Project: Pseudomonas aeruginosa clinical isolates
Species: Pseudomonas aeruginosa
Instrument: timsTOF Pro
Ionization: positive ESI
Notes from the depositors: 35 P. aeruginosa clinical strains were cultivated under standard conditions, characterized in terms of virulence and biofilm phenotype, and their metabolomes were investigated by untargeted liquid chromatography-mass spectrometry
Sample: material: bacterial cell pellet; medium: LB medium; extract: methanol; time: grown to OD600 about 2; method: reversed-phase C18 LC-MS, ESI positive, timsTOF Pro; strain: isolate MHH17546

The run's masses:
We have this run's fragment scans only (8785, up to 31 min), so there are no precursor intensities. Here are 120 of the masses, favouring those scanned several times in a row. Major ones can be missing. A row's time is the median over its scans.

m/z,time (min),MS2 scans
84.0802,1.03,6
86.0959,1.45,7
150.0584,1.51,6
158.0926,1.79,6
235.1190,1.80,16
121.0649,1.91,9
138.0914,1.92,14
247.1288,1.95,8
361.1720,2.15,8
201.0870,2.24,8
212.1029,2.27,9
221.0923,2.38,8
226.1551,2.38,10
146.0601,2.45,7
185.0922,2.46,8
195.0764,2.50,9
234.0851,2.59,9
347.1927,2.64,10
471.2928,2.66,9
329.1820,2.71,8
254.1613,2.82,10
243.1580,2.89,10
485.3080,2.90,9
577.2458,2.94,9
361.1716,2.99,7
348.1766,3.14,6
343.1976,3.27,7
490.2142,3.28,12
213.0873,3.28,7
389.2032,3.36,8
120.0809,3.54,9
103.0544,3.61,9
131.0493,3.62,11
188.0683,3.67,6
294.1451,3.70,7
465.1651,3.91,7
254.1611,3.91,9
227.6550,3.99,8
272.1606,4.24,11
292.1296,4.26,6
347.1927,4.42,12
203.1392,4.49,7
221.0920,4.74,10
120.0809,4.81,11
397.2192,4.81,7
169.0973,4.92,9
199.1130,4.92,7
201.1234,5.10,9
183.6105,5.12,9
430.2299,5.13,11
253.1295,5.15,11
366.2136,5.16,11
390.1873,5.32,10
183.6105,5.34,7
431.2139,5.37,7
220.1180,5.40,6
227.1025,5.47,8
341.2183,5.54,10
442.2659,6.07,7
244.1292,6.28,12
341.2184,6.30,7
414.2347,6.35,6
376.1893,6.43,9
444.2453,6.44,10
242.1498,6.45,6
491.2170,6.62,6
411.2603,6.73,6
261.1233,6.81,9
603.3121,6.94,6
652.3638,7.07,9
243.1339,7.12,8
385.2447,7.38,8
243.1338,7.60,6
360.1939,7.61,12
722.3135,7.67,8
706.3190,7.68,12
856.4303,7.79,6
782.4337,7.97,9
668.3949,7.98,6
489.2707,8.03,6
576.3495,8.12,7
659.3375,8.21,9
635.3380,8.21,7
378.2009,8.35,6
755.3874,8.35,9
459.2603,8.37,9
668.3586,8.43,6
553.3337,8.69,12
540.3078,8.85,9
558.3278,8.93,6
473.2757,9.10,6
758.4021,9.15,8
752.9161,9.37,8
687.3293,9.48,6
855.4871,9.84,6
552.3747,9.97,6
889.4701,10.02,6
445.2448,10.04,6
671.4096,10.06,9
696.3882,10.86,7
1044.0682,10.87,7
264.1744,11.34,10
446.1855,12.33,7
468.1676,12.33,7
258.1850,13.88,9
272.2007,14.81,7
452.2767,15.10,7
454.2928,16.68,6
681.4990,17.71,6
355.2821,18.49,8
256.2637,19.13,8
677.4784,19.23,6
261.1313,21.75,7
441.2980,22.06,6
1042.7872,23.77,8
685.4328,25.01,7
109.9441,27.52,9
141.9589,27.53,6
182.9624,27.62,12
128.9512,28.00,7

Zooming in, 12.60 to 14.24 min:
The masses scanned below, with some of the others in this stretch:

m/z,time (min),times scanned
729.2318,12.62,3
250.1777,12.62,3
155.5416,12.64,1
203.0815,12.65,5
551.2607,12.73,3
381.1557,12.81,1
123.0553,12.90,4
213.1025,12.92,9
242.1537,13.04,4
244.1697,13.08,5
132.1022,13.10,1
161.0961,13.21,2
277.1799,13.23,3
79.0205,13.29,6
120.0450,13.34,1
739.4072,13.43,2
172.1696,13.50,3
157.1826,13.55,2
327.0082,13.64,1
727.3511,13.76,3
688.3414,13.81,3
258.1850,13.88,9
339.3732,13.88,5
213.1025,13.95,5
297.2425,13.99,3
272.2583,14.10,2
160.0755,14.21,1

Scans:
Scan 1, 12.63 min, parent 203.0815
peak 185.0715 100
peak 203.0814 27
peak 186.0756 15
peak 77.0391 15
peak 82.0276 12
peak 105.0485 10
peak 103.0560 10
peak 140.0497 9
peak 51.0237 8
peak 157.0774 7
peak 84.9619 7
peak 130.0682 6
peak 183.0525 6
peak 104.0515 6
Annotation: Likely Vasicinone, O=c1c2ccccc2nc2n1CCC2O (C11H10N2O2, [M+H]+). A better scan would help confirm this. (p = 0.83).
Candidates for C11H10N2O2 [M+H]+, with the chance of each: Vasicinone, O=c1c2ccccc2nc2n1CCC2O 0.83; none of these 0.17
Peaks: m/z 203.0814 C11H11N2O2+ precursor; m/z 185.0715 C11H9N2O+; m/z 140.0497 C10H6N+; m/z 77.0391 C6H5+ phenyl; m/z 51.0237 C4H3+

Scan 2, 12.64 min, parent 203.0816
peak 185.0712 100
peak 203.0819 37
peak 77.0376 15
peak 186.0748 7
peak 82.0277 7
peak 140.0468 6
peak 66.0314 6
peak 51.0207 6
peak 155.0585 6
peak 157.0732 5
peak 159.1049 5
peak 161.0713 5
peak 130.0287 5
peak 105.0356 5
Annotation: Likely Vasicinone, O=c1c2ccccc2nc2n1CCC2O (C11H10N2O2, [M+H]+). A better scan would help confirm this. (p = 0.83).
Candidates for C11H10N2O2 [M+H]+, with the chance of each: Vasicinone, O=c1c2ccccc2nc2n1CCC2O 0.83; none of these 0.17
Peaks: m/z 203.0819 C11H11N2O2+ precursor; m/z 185.0712 C11H9N2O+; m/z 161.0713 C9H9N2O+

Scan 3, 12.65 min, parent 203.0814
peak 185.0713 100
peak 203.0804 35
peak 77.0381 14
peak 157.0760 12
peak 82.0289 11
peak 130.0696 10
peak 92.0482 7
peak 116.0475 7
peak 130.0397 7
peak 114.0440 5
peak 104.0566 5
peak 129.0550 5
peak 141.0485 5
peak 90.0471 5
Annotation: Likely Vasicinone, O=c1c2ccccc2nc2n1CCC2O (C11H10N2O2, [M+H]+). A better scan would help confirm this. (p = 0.82).
Candidates for C11H10N2O2 [M+H]+, with the chance of each: Vasicinone, O=c1c2ccccc2nc2n1CCC2O 0.82; none of these 0.18
Peaks: m/z 203.0804 C11H11N2O2+ precursor; m/z 185.0713 C11H9N2O+; m/z 157.0760 C10H9N2+; m/z 82.0289 C4H4NO+; m/z 77.0381 C6H5+ phenyl

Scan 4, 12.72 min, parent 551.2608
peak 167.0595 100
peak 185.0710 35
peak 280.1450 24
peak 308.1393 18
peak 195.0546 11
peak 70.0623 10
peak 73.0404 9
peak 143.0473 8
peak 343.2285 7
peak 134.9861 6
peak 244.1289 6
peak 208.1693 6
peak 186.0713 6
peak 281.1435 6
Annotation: Likely formula C28H34N6O6 ([M+H]+, ion C28H35N6O6+). (p = 0.79).
Peaks: m/z 308.1393 C18H18N3O2+; m/z 280.1450 C17H18N3O+; m/z 244.1289 C10H18N3O4+; m/z 208.1693 C13H22NO+; m/z 195.0546 C12H7N2O+; m/z 186.0713 C3H12N3O6+; m/z 185.0710 C11H9N2O+; m/z 167.0595 C11H7N2+; m/z 73.0404 C2H5N2O+

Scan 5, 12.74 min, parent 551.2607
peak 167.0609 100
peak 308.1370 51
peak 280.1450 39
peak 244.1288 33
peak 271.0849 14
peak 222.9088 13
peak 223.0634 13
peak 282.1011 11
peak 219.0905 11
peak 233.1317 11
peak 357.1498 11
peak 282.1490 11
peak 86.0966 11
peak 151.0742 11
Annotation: Likely formula C28H34N6O6 ([M+H]+, ion C28H35N6O6+). A better scan would help confirm this. (p = 0.77).
Peaks: m/z 357.1498 C24H21O3+; m/z 282.1490 C18H20NO2+; m/z 280.1450 C17H18N3O+; m/z 244.1288 C10H18N3O4+; m/z 233.1317 C18H17+; m/z 223.0634 C14H9NO2+•; m/z 167.0609 C11H7N2+; m/z 151.0742 C7H9N3O+•; m/z 86.0966 C5H12N+

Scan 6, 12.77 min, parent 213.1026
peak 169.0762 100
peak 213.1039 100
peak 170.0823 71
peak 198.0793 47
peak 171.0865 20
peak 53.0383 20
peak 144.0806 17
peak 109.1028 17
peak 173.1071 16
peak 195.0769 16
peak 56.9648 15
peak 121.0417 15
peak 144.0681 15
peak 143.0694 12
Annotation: Fragments with one fitting formula: 173.1071 C11H13N2+, 144.0806 C10H10N+, 53.0383 C4H5+. Formula: undetermined. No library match.

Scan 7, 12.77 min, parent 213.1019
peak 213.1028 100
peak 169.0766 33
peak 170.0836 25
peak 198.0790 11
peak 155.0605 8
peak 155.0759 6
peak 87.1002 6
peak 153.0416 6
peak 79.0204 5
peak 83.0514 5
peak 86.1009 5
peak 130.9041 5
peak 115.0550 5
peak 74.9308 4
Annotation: [M+H]+ of C13H12N2O; a weak lead is Harmine, COc1ccc2c(c1)[nH]c1c(C)nccc12 or something close to it. (p = 0.60).
Candidates for C13H12N2O [M+H]+, with the chance of each: Harmine, COc1ccc2c(c1)[nH]c1c(C)nccc12 0.29; 6-Methoxyharman, COc1ccc2[nH]c3c(C)nccc3c2c1 0.14; 7-methoxy-1-methyl-5H-pyrido[4,3-b]indole, COc1ccc2c(c1)[nH]c1ccnc(C)c12 0.03; none of these 0.54
Peaks: m/z 213.1028 C13H13N2O+ precursor; m/z 198.0790 C12H10N2O+•; m/z 170.0836 C11H10N2+•; m/z 169.0766 C11H9N2+; m/z 155.0605 C10H7N2+; m/z 115.0550 C9H7+

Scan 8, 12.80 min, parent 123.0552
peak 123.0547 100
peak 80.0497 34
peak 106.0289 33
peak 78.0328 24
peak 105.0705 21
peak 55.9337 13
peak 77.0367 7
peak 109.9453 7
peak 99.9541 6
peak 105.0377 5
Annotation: Ion formula C6H7N2O+; adduct and structure open. A better scan would help confirm this.

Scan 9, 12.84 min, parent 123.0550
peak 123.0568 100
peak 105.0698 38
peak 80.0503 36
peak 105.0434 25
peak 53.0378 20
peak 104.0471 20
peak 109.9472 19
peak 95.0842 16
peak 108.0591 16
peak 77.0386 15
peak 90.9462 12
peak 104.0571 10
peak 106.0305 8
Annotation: Best ion formula, uncertain: C6H7N2O+.

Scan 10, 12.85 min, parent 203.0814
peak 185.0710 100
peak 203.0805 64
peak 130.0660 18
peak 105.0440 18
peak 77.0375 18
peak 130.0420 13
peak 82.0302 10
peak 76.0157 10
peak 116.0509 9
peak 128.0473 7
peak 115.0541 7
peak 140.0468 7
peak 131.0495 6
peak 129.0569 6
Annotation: Likely Vasicinone, O=c1c2ccccc2nc2n1CCC2O (C11H10N2O2, [M+H]+). (p = 0.83). Class: Diazanaphthalenes. A better scan would help confirm this.
Candidates for C11H10N2O2 [M+H]+, with the chance of each: Vasicinone, O=c1c2ccccc2nc2n1CCC2O 0.83; none of these 0.17
Peaks: m/z 203.0805 C11H11N2O2+ precursor; m/z 185.0710 C11H9N2O+; m/z 131.0495 C9H7O+; m/z 130.0660 C9H8N+; m/z 130.0420 C9H6O+•; m/z 115.0541 C9H7+; m/z 105.0440 C6H5N2+

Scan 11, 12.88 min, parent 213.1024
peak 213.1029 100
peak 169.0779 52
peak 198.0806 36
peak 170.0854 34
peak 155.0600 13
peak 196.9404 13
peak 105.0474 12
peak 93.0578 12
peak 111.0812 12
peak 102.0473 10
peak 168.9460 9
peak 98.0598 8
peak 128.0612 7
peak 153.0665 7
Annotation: Ion formula C13H13N2O+; adduct and structure open. A better scan would help confirm this.

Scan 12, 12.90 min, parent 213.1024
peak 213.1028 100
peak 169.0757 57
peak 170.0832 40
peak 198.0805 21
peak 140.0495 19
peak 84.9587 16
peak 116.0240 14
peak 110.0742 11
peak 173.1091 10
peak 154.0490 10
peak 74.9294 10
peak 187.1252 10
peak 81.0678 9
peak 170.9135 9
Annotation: Likely formula C13H12N2O ([M+H]+, ion C13H13N2O+).

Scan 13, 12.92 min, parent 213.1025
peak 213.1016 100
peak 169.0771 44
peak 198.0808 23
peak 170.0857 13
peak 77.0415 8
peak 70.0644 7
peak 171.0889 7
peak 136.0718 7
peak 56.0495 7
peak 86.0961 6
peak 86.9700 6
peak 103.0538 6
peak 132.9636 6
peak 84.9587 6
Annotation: Likely formula C13H12N2O ([M+H]+, ion C13H13N2O+).

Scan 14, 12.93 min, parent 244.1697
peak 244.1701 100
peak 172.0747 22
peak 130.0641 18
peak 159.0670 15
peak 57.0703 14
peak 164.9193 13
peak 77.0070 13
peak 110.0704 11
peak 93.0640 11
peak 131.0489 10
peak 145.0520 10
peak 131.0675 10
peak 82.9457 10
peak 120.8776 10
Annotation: Likely formula C16H21NO ([M+H]+, ion C16H22NO+).

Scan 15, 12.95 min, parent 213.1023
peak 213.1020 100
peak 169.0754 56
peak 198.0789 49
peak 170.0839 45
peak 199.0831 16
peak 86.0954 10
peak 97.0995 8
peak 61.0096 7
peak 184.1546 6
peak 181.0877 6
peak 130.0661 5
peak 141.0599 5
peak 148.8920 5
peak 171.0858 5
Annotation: Likely formula C13H12N2O ([M+H]+, ion C13H13N2O+). A better scan would help confirm this. (p = 0.84).
Candidates for C13H12N2O [M+H]+, with the chance of each: Harmine, COc1ccc2c(c1)[nH]c1c(C)nccc12 0.26; 6-Methoxyharman, COc1ccc2[nH]c3c(C)nccc3c2c1 0.08; 7-methoxy-1-methyl-2H-pyrido[3,4-b]indole, COc1ccc2c3cc[nH]c(C)c-3nc2c1 0.03; none of these 0.63
Peaks: m/z 213.1020 C13H13N2O+ precursor; m/z 198.0789 C12H10N2O+•; m/z 170.0839 C11H10N2+•; m/z 169.0754 C11H9N2+; m/z 130.0661 C9H8N+

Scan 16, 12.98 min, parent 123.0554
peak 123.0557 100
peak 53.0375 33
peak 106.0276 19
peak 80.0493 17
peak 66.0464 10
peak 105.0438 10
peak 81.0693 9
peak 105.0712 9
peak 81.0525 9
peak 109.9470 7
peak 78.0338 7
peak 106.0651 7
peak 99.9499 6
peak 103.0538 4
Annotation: Ion formula C6H7N2O+; adduct and structure open.

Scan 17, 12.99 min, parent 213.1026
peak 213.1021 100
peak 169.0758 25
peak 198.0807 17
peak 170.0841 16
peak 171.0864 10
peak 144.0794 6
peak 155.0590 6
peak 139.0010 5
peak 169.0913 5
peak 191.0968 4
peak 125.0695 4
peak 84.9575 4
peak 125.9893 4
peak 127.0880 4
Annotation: Likely formula C13H12N2O ([M+H]+, ion C13H13N2O+).

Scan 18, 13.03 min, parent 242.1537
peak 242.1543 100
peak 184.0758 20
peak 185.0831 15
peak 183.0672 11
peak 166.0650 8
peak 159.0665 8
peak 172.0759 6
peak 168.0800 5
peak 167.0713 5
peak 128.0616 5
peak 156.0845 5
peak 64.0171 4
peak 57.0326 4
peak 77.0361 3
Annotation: Formula candidates: C16H20NO+, score 0.80. Top candidate: [M+H]+ of C16H19NO. Under C16H20NO+: fragments: 184.0758 C12H10NO+, 172.0759 C11H10NO+, 168.0800 C12H10N+, 57.0326 C3H5O+. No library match.

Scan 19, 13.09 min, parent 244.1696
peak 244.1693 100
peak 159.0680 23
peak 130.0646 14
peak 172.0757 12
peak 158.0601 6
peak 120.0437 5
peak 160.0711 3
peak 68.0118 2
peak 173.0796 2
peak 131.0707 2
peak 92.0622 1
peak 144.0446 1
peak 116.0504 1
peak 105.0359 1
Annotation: Likely HHQ, CCCCCCCc1cc(=O)c2ccccc2[nH]1 (C16H21NO, [M+H]+). (p = 0.87).
Candidates for C16H21NO [M+H]+, with the chance of each: HHQ, CCCCCCCc1cc(=O)c2ccccc2[nH]1 0.87; none of these 0.13
Peaks: m/z 244.1693 C16H22NO+ precursor; m/z 172.0757 C11H10NO+ (*CCc1cc(=O)c2ccccc2[nH]1); m/z 159.0680 C10H9NO+•; m/z 158.0601 C10H8NO+ (*Cc1cc(=O)c2ccccc2[nH]1); m/z 144.0446 C9H6NO+ (*c1cc(=O)c2ccccc2[nH]1); m/z 130.0646 C9H8N+; m/z 120.0437 C7H6NO+; m/z 116.0504 C8H6N+

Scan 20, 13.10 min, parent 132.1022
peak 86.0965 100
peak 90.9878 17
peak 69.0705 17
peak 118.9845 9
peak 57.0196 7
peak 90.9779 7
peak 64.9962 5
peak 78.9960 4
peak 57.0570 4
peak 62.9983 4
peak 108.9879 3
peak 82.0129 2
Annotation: [M+H]+ of C6H13NO2; a weak lead is Leucine, CC(C)CC(N)C(=O)O or something close to it. (p = 0.60). Class: Carboxylic acids and derivatives.
Peaks: m/z 86.0965 C5H12N+; m/z 69.0705 C5H9+

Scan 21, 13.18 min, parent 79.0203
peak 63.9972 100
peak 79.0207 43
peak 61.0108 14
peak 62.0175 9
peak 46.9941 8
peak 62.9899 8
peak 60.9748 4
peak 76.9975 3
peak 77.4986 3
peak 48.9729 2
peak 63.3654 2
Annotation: Ion formula C2H7OS+; adduct and structure open. (p = 0.91).
Candidates for C2H6OS [M+H]+, with the chance of each: Dimethyl sulfoxide, C[S+](C)[O-] 0.09; 2-Mercaptoethanol, OCCS 0.07; methylsulfanyloxymethane, COSC 0.04; C=S(C)O 0.04; 1-sulfanylethanol, CC(O)S 0.04; none of these 0.72
Peaks: m/z 79.0207 C2H7OS+ precursor; m/z 62.9899 CH3OS+; m/z 61.0108 C2H5S+; m/z 46.9941 CH3S+

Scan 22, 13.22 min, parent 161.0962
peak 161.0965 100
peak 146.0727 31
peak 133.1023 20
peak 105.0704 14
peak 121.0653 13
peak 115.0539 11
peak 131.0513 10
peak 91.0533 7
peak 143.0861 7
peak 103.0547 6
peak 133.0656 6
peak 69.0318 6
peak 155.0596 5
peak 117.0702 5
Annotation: Ion formula C11H13O+; adduct and structure open. (p = 0.99).
Candidates for C11H12O [M+H]+, with the chance of each: Retusoquinone, C=C(C)C=C1C=CC(=O)C(C)=C1 0.14; 1,3-diethenyl-2-methoxybenzene, C=Cc1cccc(C=C)c1OC 0.08; 2,6-dimethyl-2H-chromene, Cc1ccc2c(c1)C=CC(C)O2 0.03; none of these 0.75
Peaks: m/z 161.0965 C11H13O+ precursor; m/z 146.0727 C10H10O+•; m/z 143.0861 C11H11+; m/z 133.0656 C9H9O+; m/z 121.0653 C8H9O+; m/z 117.0702 C9H9+; m/z 115.0539 C9H7+; m/z 105.0704 C8H9+; m/z 103.0547 C8H7+; m/z 91.0533 C7H7+

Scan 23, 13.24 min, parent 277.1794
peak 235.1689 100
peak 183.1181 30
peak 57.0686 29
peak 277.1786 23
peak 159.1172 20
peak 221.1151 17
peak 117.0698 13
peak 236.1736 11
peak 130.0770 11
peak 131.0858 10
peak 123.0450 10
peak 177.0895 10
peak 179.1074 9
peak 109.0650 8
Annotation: Ion formula C17H25O3+; adduct and structure open. (p = 0.93).
Peaks: m/z 277.1786 C17H25O3+ precursor; m/z 235.1689 C15H23O2+; m/z 179.1074 C11H15O2+; m/z 159.1172 C12H15+; m/z 131.0858 C10H11+; m/z 130.0770 C10H10+•; m/z 123.0450 C7H7O2+; m/z 117.0698 C9H9+; m/z 109.0650 C7H9O+

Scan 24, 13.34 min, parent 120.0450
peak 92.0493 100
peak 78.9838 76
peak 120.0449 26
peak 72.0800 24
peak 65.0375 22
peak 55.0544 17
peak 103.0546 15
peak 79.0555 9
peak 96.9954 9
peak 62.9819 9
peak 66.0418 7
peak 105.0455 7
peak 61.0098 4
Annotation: Ion formula C7H6NO+; adduct and structure open.

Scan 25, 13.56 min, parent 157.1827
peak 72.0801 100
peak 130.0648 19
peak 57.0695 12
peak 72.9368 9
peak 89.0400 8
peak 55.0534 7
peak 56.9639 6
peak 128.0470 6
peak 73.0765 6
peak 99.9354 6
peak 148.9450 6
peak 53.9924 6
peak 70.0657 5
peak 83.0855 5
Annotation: Formula: undetermined. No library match.

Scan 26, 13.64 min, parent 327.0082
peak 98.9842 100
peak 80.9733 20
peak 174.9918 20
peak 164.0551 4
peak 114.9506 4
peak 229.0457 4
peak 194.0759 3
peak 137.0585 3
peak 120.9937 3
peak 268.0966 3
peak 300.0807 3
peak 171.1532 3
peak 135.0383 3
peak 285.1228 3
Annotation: Ion formula C9H19Cl3O4P+; adduct and structure open. (p = 0.99).
Candidates for C9H18Cl3O4P [M+H]+, with the chance of each: Tris(1-chloro-2-propyl)phosphate, CC(CCl)OP(=O)(OC(C)CCl)OC(C)CCl 0.36; Tris(2-chloropropyl) phosphate, CC(Cl)COP(=O)(OCC(C)Cl)OCC(C)Cl 0.14; bis(1-chloropropan-2-yl) 2-chloropropyl phosphate, CC(Cl)COP(=O)(OC(C)CCl)OC(C)CCl 0.04; none of these 0.46

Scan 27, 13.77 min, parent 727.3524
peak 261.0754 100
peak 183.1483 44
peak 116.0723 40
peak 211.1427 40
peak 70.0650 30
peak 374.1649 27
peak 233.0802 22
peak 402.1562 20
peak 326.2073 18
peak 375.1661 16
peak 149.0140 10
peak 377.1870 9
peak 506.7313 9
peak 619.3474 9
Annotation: Fragments with one fitting formula: 70.0650 C4H8N+. Formula: undetermined. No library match.

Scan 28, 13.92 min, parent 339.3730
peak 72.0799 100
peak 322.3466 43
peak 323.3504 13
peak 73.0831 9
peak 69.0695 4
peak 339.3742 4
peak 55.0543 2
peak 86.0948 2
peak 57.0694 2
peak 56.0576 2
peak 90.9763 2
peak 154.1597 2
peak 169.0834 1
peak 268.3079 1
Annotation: [M+H]+ of C22H46N2; a weak lead is N'-[(Z)-octadec-9-enyl]butane-1,4-diamine, CCCCCCCCC=CCCCCCCCCNCCCCN or something close to it. A better scan would help confirm this. (p = 0.60).
Peaks: m/z 339.3742 C22H47N2+ precursor; m/z 322.3466 C22H44N+; m/z 72.0799 C4H10N+; m/z 69.0695 C5H9+

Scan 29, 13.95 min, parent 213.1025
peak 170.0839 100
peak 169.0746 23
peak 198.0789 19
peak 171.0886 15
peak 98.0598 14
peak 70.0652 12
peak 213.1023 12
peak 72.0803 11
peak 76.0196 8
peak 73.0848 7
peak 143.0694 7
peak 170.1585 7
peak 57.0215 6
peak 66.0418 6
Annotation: Likely formula C13H12N2O ([M+H]+, ion C13H13N2O+). (p = 0.98).
Candidates for C13H12N2O [M+H]+, with the chance of each: Harmine, COc1ccc2c(c1)[nH]c1c(C)nccc12 0.26; 6-Methoxyharman, COc1ccc2[nH]c3c(C)nccc3c2c1 0.10; none of these 0.64
Peaks: m/z 213.1023 C13H13N2O+ precursor; m/z 198.0789 C12H10N2O+•; m/z 170.0839 C11H10N2+•; m/z 98.0598 C5H8NO+; m/z 70.0652 C4H8N+

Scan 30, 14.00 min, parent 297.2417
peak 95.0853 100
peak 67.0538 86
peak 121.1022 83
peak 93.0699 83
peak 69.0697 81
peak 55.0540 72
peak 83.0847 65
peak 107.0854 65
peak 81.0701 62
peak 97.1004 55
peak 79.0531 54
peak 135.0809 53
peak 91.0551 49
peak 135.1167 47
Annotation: Ion formula C18H33O3+; adduct and structure open. (p = 0.92).
Peaks: m/z 135.1167 C10H15+; m/z 135.0809 C9H11O+; m/z 121.1022 C9H13+; m/z 107.0854 C8H11+; m/z 97.1004 C7H13+; m/z 95.0853 C7H11+; m/z 93.0699 C7H9+; m/z 91.0551 C7H7+; m/z 83.0847 C6H11+; m/z 81.0701 C6H9+; m/z 69.0697 C5H9+; m/z 67.0538 C5H7+; m/z 55.0540 C4H7+

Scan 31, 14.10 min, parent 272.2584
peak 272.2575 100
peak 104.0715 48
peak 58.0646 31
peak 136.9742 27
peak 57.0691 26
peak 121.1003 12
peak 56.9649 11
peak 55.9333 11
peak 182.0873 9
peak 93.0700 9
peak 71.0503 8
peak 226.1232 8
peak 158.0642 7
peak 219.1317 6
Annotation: Likely formula C16H33NO2 ([M+H]+, ion C16H34NO2+). (p = 0.90). Class: Carboxylic acids and derivatives.
Candidates, with the chance of each: 2-(Dodecyldimethylammonio)acetate, CCCCCCCCCCCC[N+](C)(C)CC(=O)[O-] as [M+H]+ 0.36; Dodecyl methacrylate, C=C(C)C(=O)OCCCCCCCCCCCC as [M+NH4]+ 0.08; dodecyl 2-(dimethylamino)acetate, CCCCCCCCCCCCOC(=O)CN(C)C as [M+H]+ 0.06; none of these 0.50
Peaks: m/z 272.2575 C16H34NO2+ precursor; m/z 121.1003 C9H13+; m/z 104.0715 C4H10NO2+; m/z 93.0700 C7H9+; m/z 58.0646 C3H8N+; m/z 57.0691 C4H9+

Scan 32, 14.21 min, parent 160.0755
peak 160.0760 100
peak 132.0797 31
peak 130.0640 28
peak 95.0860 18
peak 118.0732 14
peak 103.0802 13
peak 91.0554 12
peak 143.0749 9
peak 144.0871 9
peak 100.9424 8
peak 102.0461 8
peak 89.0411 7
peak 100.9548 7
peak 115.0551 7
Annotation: Ion formula C10H10NO+; adduct and structure open.

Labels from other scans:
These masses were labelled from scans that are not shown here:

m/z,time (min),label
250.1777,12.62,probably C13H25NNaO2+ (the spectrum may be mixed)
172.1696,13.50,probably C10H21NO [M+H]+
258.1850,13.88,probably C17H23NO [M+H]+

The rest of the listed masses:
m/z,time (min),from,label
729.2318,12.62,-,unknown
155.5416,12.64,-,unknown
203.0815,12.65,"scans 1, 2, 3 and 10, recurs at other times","likely Vasicinone, C11H10N2O2 [M+H]+ (perhaps background, or a peak's tail)"
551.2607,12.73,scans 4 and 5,probably C28H34N6O6 [M+H]+
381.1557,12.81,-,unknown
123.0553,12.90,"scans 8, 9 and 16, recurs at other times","probably C6H7N2O+ (perhaps background, or a peak's tail)"
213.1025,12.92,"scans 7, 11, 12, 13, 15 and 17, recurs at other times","tentatively Harmine or an isomer, C13H12N2O [M+H]+ (perhaps background, or a peak's tail)"
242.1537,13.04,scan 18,unknown
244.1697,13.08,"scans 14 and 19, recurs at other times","likely HHQ, C16H21NO [M+H]+ (perhaps background, or a peak's tail)"
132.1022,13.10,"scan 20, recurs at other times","tentatively Leucine or an isomer, C6H13NO2 [M+H]+ (perhaps background, or a peak's tail)"
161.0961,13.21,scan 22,C11H13O+
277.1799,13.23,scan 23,C17H25O3+
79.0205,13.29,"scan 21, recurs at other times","C2H7OS+ (perhaps background, or a peak's tail)"
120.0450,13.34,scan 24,probably C7H6NO+
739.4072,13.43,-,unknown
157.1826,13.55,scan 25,unknown
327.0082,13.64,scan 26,C9H19Cl3O4P+
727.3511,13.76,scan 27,unknown
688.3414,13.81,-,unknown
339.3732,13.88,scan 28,"tentatively N'-[(Z)-octadec-9-enyl]butane-1,4-diamine or an isomer, C22H46N2 [M+H]+"
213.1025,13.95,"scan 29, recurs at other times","probably C13H12N2O [M+H]+ (perhaps background, or a peak's tail)"
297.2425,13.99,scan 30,C18H33O3+
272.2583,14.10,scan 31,probably C16H33NO2 [M+H]+
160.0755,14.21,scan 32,probably C10H10NO+